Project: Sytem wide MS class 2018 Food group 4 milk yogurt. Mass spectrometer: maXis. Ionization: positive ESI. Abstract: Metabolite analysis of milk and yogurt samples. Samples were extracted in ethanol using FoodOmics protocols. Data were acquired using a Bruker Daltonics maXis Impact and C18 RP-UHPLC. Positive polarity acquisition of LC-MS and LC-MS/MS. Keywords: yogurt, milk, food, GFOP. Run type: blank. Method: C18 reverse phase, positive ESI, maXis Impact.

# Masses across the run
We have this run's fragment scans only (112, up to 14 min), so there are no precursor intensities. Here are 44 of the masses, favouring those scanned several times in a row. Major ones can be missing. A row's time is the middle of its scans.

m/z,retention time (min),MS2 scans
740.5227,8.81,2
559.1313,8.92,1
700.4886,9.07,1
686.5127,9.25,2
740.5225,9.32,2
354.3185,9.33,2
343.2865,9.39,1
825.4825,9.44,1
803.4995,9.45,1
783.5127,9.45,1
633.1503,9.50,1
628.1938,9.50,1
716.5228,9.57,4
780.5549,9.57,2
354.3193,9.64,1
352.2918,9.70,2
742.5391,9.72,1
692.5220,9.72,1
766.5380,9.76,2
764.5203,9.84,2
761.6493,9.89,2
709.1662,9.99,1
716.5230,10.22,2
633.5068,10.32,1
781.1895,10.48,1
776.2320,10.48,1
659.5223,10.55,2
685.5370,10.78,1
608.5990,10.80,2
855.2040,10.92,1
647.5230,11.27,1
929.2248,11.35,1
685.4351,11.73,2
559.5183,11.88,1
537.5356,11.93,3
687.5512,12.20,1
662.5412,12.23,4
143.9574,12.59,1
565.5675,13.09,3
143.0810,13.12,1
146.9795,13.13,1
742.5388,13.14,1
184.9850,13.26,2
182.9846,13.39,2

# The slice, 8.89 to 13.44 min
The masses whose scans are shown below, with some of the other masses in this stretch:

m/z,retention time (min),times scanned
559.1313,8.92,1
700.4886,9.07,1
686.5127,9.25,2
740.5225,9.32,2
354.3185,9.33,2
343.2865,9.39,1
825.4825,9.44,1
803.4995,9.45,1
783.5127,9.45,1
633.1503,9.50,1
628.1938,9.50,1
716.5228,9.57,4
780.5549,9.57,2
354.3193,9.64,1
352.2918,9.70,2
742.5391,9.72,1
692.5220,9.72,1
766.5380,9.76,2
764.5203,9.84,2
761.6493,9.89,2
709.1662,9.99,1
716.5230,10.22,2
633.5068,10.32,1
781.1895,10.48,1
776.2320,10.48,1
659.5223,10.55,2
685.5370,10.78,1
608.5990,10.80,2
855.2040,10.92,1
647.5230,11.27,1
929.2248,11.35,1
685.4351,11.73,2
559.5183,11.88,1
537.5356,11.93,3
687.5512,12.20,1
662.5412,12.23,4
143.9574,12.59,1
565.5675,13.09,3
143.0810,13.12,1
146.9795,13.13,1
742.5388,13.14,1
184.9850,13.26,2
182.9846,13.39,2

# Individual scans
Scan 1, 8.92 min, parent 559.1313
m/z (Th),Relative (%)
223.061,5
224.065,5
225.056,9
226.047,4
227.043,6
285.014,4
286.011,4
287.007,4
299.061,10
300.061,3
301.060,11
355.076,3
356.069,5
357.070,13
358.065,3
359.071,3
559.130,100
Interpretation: Likely siloxane background ion. This scan alone may not settle the call.

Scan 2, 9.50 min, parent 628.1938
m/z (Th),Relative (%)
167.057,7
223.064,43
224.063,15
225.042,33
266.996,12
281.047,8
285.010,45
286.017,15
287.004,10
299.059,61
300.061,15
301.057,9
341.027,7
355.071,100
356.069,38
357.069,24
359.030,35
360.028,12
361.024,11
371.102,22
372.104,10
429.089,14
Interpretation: Likely siloxane background ion.

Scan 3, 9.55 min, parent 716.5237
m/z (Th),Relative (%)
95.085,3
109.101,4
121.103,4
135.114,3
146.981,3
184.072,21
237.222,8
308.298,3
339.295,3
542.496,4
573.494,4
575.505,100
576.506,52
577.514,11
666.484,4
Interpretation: Ion formula C39H75NO8P+; adduct and structure open. Class: Glycerophospholipids.
Peaks: 575.505 = C37H67O4+; 237.222 = C16H29O+

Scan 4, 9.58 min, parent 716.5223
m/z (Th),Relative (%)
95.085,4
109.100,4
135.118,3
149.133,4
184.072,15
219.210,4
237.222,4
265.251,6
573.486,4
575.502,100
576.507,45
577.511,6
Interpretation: Ion formula C39H75NO8P+; adduct and structure open. Class: Glycerophospholipids.
Peaks: 575.502 = C37H67O4+; 573.486 = C37H65O4+; 219.210 = C16H27+; 149.133 = C11H17+

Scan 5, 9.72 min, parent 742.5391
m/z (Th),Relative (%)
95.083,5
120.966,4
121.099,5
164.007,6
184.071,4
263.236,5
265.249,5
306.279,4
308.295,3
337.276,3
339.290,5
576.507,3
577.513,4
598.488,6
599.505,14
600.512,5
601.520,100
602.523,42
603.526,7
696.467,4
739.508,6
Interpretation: PE 36:3, C41H76NO8P, [M+H]+; phosphatidylethanolamine by its class-specific fragments. Only the total of carbons and double bonds is known.
Peaks: 601.520 = C39H69O4+; 600.512 = C35H71NO4P+; 599.505 = C39H67O4+; 339.290 = C21H39O3+

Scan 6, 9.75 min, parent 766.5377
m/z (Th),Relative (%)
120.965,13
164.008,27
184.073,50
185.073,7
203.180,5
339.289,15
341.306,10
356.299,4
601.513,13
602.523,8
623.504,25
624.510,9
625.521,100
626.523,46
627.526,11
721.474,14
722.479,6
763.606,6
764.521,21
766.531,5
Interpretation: Ion formula C43H77NO8P+; adduct and structure open. Class: Glycerophospholipids.
Peaks: 766.531 = C43H77NO8P+ precursor; 625.521 = C41H69O4+; 341.306 = C21H41O3+; 339.289 = C21H39O3+; 203.180 = C15H23+

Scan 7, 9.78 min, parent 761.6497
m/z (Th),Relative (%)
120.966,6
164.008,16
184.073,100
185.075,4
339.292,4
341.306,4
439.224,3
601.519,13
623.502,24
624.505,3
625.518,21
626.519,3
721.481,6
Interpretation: Level 3: SM 38:0;O2 | C43H89N2O6P | [M+H]+.
Peaks: 341.306 = C21H41O3+

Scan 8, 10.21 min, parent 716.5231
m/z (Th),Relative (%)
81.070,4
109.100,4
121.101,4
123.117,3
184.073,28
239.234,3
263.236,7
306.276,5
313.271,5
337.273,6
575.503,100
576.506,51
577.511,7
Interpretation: Ion formula C39H75NO8P+; adduct and structure open. Class: Glycerophospholipids.
Peaks: 575.503 = C37H67O4+; 337.273 = C21H37O3+; 263.236 = C18H31O+; 81.070 = C6H9+

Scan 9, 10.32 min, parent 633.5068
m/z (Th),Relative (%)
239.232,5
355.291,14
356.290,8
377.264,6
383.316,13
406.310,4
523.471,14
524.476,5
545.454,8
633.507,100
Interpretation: Ion formula C37H70NaO6+; adduct and structure open. This scan alone may not settle the call.

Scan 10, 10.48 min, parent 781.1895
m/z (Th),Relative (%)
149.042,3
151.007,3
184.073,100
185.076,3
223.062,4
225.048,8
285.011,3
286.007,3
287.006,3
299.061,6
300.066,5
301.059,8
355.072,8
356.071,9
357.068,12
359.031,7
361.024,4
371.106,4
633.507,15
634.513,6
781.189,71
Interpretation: Likely siloxane background ion. This scan alone may not settle the call.

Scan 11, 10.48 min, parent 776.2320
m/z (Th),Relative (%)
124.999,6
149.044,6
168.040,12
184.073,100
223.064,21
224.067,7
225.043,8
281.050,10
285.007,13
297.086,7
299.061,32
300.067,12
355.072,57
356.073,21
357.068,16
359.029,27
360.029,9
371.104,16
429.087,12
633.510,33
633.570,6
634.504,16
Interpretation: Likely siloxane background ion. This scan alone may not settle the call.

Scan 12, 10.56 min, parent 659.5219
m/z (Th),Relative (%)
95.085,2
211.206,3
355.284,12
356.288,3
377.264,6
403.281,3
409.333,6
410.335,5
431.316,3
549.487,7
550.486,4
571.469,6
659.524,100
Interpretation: Tentative composition C39H72NaO6+.
Peaks: 659.524 = C39H72NaO6+ precursor; 571.469 = C35H64NaO4+ (C4H8O2 lost); 409.333 = C25H45O4+; 403.281 = C23H40NaO4+; 355.284 = C21H39O4+; 211.206 = C14H27O+; 95.085 = C7H11+

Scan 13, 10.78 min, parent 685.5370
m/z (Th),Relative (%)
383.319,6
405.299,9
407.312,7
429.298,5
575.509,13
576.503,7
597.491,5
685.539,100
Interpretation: Ion formula C41H74NaO6+; adduct and structure open. This scan alone may not settle the call.

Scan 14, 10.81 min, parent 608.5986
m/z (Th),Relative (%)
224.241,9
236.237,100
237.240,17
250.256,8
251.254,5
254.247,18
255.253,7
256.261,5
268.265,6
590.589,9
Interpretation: Tentatively the lipid Cer 39:1;O2 (C39H77NO3, [M+H]+).
Peaks: 590.589 = C39H76NO2+ (H2O lost); 268.265 = C17H34NO+; 254.247 = C16H32NO+; 236.237 = C16H30N+

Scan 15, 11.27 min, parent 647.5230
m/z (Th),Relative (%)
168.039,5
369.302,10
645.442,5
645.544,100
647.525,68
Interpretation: Ion formula C38H72NaO6+; adduct and structure open. This scan alone may not settle the call.

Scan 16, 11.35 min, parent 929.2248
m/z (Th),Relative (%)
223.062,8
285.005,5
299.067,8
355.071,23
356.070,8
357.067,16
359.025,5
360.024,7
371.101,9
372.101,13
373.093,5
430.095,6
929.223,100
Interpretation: Likely siloxane background ion.

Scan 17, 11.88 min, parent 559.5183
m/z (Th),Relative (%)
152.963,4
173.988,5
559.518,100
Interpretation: Ion formula C34H68N2NaO2+; adduct and structure open. Another ion of the same compound would help confirm this.

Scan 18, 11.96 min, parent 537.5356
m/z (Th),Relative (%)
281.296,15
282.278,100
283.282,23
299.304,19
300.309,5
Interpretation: Tentatively N-[2-(hexadecanoylamino)ethyl]hexadecanamide, CCCCCCCCCCCCCCCC(=O)NCCNC(=O)CCCCCCCCCCCCCCC or a related isomer (C34H68N2O2, [M+H]+). Class: Fatty Acyls. This scan alone may not settle the call.
Peaks: 282.278 = C18H36NO+; 281.296 = C18H37N2+

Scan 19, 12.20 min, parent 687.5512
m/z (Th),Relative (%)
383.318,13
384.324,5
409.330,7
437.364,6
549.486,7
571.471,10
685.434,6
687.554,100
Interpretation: Ion formula C41H76NaO6+; adduct and structure open. Class: Glycerolipids.
Peaks: 687.554 = C41H76NaO6+ precursor; 571.471 = C35H64NaO4+; 437.364 = C27H49O4+

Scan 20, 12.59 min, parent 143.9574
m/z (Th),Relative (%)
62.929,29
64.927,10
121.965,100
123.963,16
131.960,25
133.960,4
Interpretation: Likely inorganic or metal-containing ion.

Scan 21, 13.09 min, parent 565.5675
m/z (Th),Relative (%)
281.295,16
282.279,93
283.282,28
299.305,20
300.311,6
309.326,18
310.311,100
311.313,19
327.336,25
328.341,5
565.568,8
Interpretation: [M+H]+ of C36H72N2O2; probably N-[2-(hexadecanoylamino)ethyl]octadecanamide, CCCCCCCCCCCCCCCCCC(=O)NCCNC(=O)CCCCCCCCCCCCCCC or a near isomer. Class: Fatty Acyls.
Peaks: 565.568 = C36H73N2O2+ precursor; 327.336 = C20H43N2O+; 310.311 = C20H40NO+; 309.326 = C20H41N2+; 299.305 = C18H39N2O+; 282.279 = C18H36NO+; 281.295 = C18H37N2+

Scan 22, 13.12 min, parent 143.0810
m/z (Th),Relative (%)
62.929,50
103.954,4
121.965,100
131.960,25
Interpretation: Tentative composition C6H11N2O2+. Much of the strong signal is not assigned to this ion.

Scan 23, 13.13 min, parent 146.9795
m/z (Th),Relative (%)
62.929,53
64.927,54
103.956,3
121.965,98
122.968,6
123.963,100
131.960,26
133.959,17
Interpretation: Likely inorganic or metal-containing ion.

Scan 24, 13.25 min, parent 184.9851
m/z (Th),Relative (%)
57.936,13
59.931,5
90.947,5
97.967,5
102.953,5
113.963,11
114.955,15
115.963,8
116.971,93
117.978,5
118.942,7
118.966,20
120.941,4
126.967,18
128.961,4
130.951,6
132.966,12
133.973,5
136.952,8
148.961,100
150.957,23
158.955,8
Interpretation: Likely inorganic or metal-containing ion.

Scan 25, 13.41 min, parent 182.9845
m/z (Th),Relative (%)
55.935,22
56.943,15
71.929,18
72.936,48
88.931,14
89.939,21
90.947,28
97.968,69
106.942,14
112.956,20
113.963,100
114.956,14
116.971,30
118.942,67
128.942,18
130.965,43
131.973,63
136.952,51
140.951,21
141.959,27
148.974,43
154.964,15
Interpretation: Likely inorganic or metal-containing ion.

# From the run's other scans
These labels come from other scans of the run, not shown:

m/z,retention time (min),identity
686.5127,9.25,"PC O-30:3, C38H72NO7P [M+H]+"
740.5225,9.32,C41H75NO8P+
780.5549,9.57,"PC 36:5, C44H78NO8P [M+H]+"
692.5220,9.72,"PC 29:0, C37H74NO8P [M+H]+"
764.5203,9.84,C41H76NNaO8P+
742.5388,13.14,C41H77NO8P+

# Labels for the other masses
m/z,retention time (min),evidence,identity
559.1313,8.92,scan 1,probably a siloxane background ion
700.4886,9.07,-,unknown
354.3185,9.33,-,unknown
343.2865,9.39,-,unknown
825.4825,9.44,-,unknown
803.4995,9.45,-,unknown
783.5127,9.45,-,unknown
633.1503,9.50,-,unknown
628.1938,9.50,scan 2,probably a siloxane background ion
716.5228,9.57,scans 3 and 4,C39H75NO8P+
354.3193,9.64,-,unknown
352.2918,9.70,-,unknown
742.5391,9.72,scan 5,"PE 36:3, C41H76NO8P [M+H]+"
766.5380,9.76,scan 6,C43H77NO8P+
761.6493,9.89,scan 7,"SM 38:0;O2, C43H89N2O6P [M+H]+"
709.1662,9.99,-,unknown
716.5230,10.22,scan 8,C39H75NO8P+
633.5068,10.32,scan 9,probably C37H70NaO6+
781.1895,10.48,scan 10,probably a siloxane background ion
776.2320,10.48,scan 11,probably a siloxane background ion
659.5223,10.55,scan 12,tentatively C39H72NaO6+
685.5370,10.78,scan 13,probably C41H74NaO6+
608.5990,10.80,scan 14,"tentatively Cer 39:1;O2, C39H77NO3 [M+H]+"
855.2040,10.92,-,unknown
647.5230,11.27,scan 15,probably C38H72NaO6+
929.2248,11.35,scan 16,probably a siloxane background ion
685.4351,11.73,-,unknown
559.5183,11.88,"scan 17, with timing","probably [M+Na]+ of the molecule that gives 537.5356 (tentatively N-[2-(hexadecanoylamino)ethyl]hexadecanamide or an isomer), usually a lab contaminant"
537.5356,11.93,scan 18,"tentatively N-[2-(hexadecanoylamino)ethyl]hexadecanamide or an isomer, C34H68N2O2 [M+H]+, usually a lab contaminant"
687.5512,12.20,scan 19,C41H76NaO6+
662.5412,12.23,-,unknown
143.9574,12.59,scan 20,probably an inorganic or metal-containing ion
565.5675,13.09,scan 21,"likely N-[2-(hexadecanoylamino)ethyl]octadecanamide or an isomer, C36H72N2O2 [M+H]+, usually a lab contaminant"
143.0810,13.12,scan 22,tentatively C6H11N2O2+ (the spectrum may be mixed)
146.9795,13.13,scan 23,probably an inorganic or metal-containing ion
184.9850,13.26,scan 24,probably an inorganic or metal-containing ion
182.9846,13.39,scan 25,probably an inorganic or metal-containing ion

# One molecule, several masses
- At 11.93 min, 2 masses probably come from one molecule, tentatively N-[2-(hexadecanoylamino)ethyl]hexadecanamide or an isomer (C34H68N2O2), usually a lab contaminant: 537.5356 [M+H]+ and 559.5183 [M+Na]+.